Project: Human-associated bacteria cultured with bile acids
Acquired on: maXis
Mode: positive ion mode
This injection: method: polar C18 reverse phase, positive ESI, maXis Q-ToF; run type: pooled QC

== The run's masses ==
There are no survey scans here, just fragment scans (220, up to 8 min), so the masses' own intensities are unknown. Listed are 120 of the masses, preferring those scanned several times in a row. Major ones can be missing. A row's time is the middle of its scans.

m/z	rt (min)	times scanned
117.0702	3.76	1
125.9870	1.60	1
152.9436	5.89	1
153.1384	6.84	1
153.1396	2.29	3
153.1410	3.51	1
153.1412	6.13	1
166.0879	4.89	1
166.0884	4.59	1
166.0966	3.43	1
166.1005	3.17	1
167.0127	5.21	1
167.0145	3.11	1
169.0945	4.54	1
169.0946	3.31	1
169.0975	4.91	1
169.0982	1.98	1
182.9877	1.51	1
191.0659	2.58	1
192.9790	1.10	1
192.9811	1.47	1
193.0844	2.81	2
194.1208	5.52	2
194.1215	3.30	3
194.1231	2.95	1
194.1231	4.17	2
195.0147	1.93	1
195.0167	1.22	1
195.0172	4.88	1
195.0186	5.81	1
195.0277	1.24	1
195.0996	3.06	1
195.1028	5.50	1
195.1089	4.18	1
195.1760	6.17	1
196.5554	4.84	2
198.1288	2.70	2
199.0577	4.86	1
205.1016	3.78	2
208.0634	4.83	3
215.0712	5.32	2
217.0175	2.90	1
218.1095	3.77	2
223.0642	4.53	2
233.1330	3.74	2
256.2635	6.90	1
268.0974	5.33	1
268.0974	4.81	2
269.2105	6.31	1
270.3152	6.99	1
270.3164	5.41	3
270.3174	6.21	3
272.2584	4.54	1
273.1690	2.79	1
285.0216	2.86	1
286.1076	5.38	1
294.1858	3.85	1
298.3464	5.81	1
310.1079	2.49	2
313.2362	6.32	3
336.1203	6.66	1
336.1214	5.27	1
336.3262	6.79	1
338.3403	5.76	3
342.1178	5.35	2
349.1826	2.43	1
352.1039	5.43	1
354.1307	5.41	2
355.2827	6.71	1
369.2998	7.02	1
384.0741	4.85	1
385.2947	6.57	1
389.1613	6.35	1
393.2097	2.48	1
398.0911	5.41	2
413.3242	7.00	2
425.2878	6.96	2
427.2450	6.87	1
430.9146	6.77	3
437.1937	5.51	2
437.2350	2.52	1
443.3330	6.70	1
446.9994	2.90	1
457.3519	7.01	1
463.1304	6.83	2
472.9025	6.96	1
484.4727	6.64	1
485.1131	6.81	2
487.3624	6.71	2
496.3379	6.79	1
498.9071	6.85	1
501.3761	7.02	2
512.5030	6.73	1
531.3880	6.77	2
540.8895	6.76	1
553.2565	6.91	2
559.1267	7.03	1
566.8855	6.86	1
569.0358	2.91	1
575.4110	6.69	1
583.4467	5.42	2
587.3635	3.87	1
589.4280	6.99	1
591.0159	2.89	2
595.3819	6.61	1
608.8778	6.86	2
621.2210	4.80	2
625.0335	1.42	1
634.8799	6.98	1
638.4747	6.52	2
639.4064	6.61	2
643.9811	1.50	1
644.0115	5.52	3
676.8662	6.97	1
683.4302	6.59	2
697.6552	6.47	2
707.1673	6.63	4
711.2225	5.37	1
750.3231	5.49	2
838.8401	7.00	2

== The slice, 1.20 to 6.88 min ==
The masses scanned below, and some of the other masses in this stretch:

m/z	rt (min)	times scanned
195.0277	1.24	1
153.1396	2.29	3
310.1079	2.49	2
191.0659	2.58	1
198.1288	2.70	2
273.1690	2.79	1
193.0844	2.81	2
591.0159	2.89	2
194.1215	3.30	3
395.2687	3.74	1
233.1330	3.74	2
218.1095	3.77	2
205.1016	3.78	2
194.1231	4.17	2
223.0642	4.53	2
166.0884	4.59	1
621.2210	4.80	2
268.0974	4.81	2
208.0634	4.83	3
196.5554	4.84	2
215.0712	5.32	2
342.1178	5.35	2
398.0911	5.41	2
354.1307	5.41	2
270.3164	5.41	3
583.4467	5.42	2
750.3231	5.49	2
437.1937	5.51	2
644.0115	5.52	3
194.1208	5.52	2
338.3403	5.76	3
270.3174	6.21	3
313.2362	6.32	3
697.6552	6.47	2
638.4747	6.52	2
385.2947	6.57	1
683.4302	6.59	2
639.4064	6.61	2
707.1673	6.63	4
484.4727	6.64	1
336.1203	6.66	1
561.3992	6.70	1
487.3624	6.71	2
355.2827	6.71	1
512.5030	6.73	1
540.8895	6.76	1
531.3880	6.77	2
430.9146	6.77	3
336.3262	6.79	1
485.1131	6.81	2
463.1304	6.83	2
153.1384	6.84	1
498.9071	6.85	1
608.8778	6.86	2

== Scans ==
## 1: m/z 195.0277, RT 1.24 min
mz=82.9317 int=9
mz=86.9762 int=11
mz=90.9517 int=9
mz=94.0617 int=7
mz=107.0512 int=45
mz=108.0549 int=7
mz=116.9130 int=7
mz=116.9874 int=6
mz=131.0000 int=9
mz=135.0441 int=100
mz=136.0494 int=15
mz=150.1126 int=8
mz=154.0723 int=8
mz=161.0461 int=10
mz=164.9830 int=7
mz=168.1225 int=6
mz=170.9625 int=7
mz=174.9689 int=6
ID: Unassigned.

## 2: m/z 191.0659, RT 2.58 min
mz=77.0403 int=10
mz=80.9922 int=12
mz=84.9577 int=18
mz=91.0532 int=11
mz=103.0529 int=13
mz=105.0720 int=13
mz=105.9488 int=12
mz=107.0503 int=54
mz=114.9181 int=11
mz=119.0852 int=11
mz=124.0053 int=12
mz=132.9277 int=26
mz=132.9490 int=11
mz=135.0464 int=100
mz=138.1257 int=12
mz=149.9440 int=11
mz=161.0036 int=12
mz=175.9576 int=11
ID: By mass alone: 119.0852 C9H11+.

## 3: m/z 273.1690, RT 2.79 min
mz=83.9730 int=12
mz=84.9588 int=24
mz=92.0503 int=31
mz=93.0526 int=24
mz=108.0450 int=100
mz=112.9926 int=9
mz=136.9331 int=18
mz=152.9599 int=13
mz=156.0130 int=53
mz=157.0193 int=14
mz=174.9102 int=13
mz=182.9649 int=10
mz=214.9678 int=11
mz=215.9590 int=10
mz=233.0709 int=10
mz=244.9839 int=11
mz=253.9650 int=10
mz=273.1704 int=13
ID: By mass alone: 108.0450 C6H6NO+, 92.0503 C6H6N+.

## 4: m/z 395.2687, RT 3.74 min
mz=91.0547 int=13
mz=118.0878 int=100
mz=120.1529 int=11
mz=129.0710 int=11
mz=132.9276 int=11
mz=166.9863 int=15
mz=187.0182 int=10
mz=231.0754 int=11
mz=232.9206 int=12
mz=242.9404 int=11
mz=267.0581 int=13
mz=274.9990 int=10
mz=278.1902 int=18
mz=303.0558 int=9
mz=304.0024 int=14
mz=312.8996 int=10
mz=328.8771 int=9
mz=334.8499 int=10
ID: By mass alone: 91.0547 C7H7+.

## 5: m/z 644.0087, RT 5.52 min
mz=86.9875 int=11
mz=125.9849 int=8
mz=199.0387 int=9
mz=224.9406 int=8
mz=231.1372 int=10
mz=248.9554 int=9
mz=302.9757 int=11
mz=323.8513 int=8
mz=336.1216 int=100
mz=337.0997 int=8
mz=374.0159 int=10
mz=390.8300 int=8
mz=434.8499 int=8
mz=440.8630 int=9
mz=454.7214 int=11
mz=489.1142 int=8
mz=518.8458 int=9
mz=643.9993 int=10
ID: Reads as inorganic or metal-containing ion. Estimated probability 0.65.

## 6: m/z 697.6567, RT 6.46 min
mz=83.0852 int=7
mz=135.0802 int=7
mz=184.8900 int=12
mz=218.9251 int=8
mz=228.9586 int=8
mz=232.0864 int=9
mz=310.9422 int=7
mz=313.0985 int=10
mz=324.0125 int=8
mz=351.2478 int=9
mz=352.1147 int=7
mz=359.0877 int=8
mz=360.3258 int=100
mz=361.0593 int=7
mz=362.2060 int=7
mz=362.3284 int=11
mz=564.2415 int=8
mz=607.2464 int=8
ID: Ion formula C44H86N2NaO2+; adduct and structure open. A better scan would help confirm this. Estimated probability 0.93.

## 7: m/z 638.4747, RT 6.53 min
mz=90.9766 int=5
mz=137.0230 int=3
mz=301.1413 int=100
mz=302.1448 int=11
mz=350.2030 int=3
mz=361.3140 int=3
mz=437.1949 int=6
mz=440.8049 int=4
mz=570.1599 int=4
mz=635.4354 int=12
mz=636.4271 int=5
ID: Ion formula probably C33H69NO8P+. A better scan would help confirm this. Estimated probability 0.78.

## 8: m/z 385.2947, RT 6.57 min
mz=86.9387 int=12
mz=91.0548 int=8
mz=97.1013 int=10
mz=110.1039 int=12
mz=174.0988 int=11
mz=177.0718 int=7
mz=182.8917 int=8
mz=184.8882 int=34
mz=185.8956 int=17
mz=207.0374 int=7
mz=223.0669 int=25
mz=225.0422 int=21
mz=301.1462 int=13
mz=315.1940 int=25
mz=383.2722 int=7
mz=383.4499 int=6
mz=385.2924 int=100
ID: Reads as siloxane background ion. A better scan would help confirm this. Estimated probability 0.91.

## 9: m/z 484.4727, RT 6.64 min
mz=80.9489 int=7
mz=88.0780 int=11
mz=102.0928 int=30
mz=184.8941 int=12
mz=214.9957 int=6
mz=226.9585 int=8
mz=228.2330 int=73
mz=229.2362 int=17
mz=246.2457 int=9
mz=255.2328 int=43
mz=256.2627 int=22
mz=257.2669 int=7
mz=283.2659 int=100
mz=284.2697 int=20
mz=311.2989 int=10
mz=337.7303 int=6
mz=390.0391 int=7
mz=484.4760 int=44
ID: Ion formula probably C30H62NO3+. A better scan would help confirm this.

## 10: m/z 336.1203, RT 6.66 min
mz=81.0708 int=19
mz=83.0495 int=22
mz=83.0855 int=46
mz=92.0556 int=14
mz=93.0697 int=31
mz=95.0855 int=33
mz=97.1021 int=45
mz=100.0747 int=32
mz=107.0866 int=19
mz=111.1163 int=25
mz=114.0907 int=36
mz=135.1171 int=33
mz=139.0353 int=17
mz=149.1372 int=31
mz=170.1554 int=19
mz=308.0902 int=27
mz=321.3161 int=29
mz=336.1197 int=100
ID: Mass differences fit C2H4 to 308.0902. By mass alone: 135.1171 C10H15+, 111.1163 C8H15+, 95.0855 C7H11+, 93.0697 C7H9+, 83.0855 C6H11+.

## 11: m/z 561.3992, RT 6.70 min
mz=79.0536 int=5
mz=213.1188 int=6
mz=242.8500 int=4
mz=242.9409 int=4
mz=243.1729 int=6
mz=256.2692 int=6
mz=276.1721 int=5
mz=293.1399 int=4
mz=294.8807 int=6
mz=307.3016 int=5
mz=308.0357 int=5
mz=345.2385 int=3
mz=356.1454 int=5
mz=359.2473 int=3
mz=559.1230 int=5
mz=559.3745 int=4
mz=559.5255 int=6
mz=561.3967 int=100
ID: Ion formula probably C28H58NaO9+. A better scan would help confirm this.

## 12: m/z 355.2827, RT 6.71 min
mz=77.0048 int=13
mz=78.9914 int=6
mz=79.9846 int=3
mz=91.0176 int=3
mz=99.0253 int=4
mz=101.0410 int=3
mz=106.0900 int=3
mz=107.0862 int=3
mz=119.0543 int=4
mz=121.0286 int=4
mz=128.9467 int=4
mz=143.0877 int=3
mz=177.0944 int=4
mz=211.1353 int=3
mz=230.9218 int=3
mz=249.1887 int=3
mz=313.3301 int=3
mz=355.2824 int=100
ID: Ion formula probably C21H39O4+. A better scan would help confirm this.

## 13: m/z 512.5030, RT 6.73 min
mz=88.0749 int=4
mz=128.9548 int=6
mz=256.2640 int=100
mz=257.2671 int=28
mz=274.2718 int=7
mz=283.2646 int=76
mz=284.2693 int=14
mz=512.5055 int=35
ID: Ion formula C32H66NO3+; adduct and structure open. A better scan would help confirm this. Estimated probability 0.94.

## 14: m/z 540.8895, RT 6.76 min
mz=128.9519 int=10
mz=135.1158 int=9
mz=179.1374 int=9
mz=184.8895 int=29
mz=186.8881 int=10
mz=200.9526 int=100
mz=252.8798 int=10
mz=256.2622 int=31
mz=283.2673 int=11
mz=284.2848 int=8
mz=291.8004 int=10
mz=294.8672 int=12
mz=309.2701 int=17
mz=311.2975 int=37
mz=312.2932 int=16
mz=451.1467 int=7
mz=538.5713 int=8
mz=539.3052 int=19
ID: Reads as inorganic or metal-containing ion. A better scan would help confirm this. Estimated probability 0.75.

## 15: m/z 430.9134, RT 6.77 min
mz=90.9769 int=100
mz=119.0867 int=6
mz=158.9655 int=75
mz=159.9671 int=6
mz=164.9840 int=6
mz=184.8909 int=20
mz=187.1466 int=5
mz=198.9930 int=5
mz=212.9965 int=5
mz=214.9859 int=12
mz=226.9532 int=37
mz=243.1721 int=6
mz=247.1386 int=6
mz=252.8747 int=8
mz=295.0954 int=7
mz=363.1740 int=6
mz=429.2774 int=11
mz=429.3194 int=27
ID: Reads as salt cluster ion. Estimated probability 0.80.

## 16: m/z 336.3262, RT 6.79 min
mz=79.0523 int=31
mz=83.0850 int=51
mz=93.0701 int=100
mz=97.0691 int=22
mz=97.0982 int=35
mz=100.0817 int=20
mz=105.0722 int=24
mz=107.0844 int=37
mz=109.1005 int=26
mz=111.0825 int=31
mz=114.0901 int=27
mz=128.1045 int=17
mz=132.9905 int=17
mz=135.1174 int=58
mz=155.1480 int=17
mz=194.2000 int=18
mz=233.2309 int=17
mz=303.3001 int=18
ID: Assigned ions: 135.1174 C10H15+, 109.1005 C8H13+, 93.0701 C7H9+, 83.0850 C6H11+. Ion formula C22H42NO+; adduct and structure open.

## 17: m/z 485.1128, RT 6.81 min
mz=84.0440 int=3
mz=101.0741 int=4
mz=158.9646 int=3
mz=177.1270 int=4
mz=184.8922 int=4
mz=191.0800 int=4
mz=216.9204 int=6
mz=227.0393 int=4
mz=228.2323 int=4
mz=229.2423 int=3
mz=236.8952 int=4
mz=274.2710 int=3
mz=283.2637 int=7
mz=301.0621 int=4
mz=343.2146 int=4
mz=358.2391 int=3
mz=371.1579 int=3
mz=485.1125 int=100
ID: Ion formula probably C23H21F3N2NaO3S+. Another ion of the same compound would help confirm this.

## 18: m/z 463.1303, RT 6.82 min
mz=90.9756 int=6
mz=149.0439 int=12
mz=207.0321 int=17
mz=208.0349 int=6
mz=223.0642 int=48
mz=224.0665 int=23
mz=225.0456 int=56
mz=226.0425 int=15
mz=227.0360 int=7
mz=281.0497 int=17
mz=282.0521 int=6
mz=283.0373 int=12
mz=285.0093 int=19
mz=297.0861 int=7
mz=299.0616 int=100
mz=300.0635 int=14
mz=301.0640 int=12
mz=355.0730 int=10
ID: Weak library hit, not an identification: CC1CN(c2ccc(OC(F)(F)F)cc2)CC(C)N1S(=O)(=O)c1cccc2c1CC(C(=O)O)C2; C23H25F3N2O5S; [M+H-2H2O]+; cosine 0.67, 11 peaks.

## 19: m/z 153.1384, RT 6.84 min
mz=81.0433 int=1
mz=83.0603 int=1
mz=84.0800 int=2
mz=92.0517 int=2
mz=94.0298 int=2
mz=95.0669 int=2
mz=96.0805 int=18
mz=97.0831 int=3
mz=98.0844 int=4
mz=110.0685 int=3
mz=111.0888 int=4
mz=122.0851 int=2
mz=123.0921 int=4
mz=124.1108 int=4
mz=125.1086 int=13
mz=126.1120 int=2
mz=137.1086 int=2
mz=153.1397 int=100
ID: Assigned product ions: 123.0921 C7H11N2+, 96.0805 C6H10N+, 84.0800 C5H10N+, 83.0603 C4H7N2+. Ion formula C9H17N2+; adduct and structure open.

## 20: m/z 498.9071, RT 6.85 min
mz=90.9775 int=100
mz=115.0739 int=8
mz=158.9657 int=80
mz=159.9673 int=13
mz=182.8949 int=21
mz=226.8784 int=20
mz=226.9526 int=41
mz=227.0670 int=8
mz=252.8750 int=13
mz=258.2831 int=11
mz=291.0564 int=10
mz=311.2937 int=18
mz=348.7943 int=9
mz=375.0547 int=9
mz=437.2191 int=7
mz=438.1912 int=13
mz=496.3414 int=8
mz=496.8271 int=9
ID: Reads as inorganic or metal-containing ion. A better scan would help confirm this. Estimated probability 0.72.

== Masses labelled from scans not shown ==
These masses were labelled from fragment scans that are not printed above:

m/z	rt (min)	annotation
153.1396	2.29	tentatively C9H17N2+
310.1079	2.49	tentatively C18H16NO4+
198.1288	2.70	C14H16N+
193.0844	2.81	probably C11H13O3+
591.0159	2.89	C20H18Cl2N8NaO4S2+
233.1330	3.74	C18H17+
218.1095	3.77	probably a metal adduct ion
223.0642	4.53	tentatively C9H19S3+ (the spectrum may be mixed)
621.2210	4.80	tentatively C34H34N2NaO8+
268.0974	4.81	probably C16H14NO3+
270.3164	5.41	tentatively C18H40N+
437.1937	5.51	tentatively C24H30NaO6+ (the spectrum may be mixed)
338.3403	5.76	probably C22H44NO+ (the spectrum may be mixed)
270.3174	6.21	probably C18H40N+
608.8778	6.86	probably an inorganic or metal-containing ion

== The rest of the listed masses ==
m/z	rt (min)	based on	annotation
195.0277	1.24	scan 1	unknown
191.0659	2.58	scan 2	unknown
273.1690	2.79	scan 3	unknown
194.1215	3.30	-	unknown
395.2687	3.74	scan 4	unknown
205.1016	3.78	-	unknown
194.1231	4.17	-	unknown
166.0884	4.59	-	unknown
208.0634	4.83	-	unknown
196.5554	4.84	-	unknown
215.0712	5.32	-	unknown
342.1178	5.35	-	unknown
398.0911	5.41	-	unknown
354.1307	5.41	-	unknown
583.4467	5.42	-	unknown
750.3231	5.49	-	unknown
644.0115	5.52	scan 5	probably an inorganic or metal-containing ion
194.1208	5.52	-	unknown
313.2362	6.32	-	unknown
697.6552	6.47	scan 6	probably C44H86N2NaO2+
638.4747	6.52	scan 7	tentatively C33H69NO8P+
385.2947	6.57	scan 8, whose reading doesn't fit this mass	unknown
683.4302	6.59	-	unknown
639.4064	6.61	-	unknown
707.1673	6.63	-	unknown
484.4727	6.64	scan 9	tentatively C30H62NO3+
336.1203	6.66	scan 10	unknown
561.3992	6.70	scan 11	tentatively C28H58NaO9+
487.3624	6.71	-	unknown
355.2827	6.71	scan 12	tentatively C21H39O4+
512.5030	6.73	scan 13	probably C32H66NO3+
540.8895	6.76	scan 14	probably an inorganic or metal-containing ion
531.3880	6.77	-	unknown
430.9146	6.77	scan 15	probably a salt cluster ion
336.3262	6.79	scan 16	probably C22H42NO+
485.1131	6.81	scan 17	tentatively C23H21F3N2NaO3S+
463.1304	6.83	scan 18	unknown
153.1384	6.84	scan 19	probably C9H17N2+
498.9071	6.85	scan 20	probably an inorganic or metal-containing ion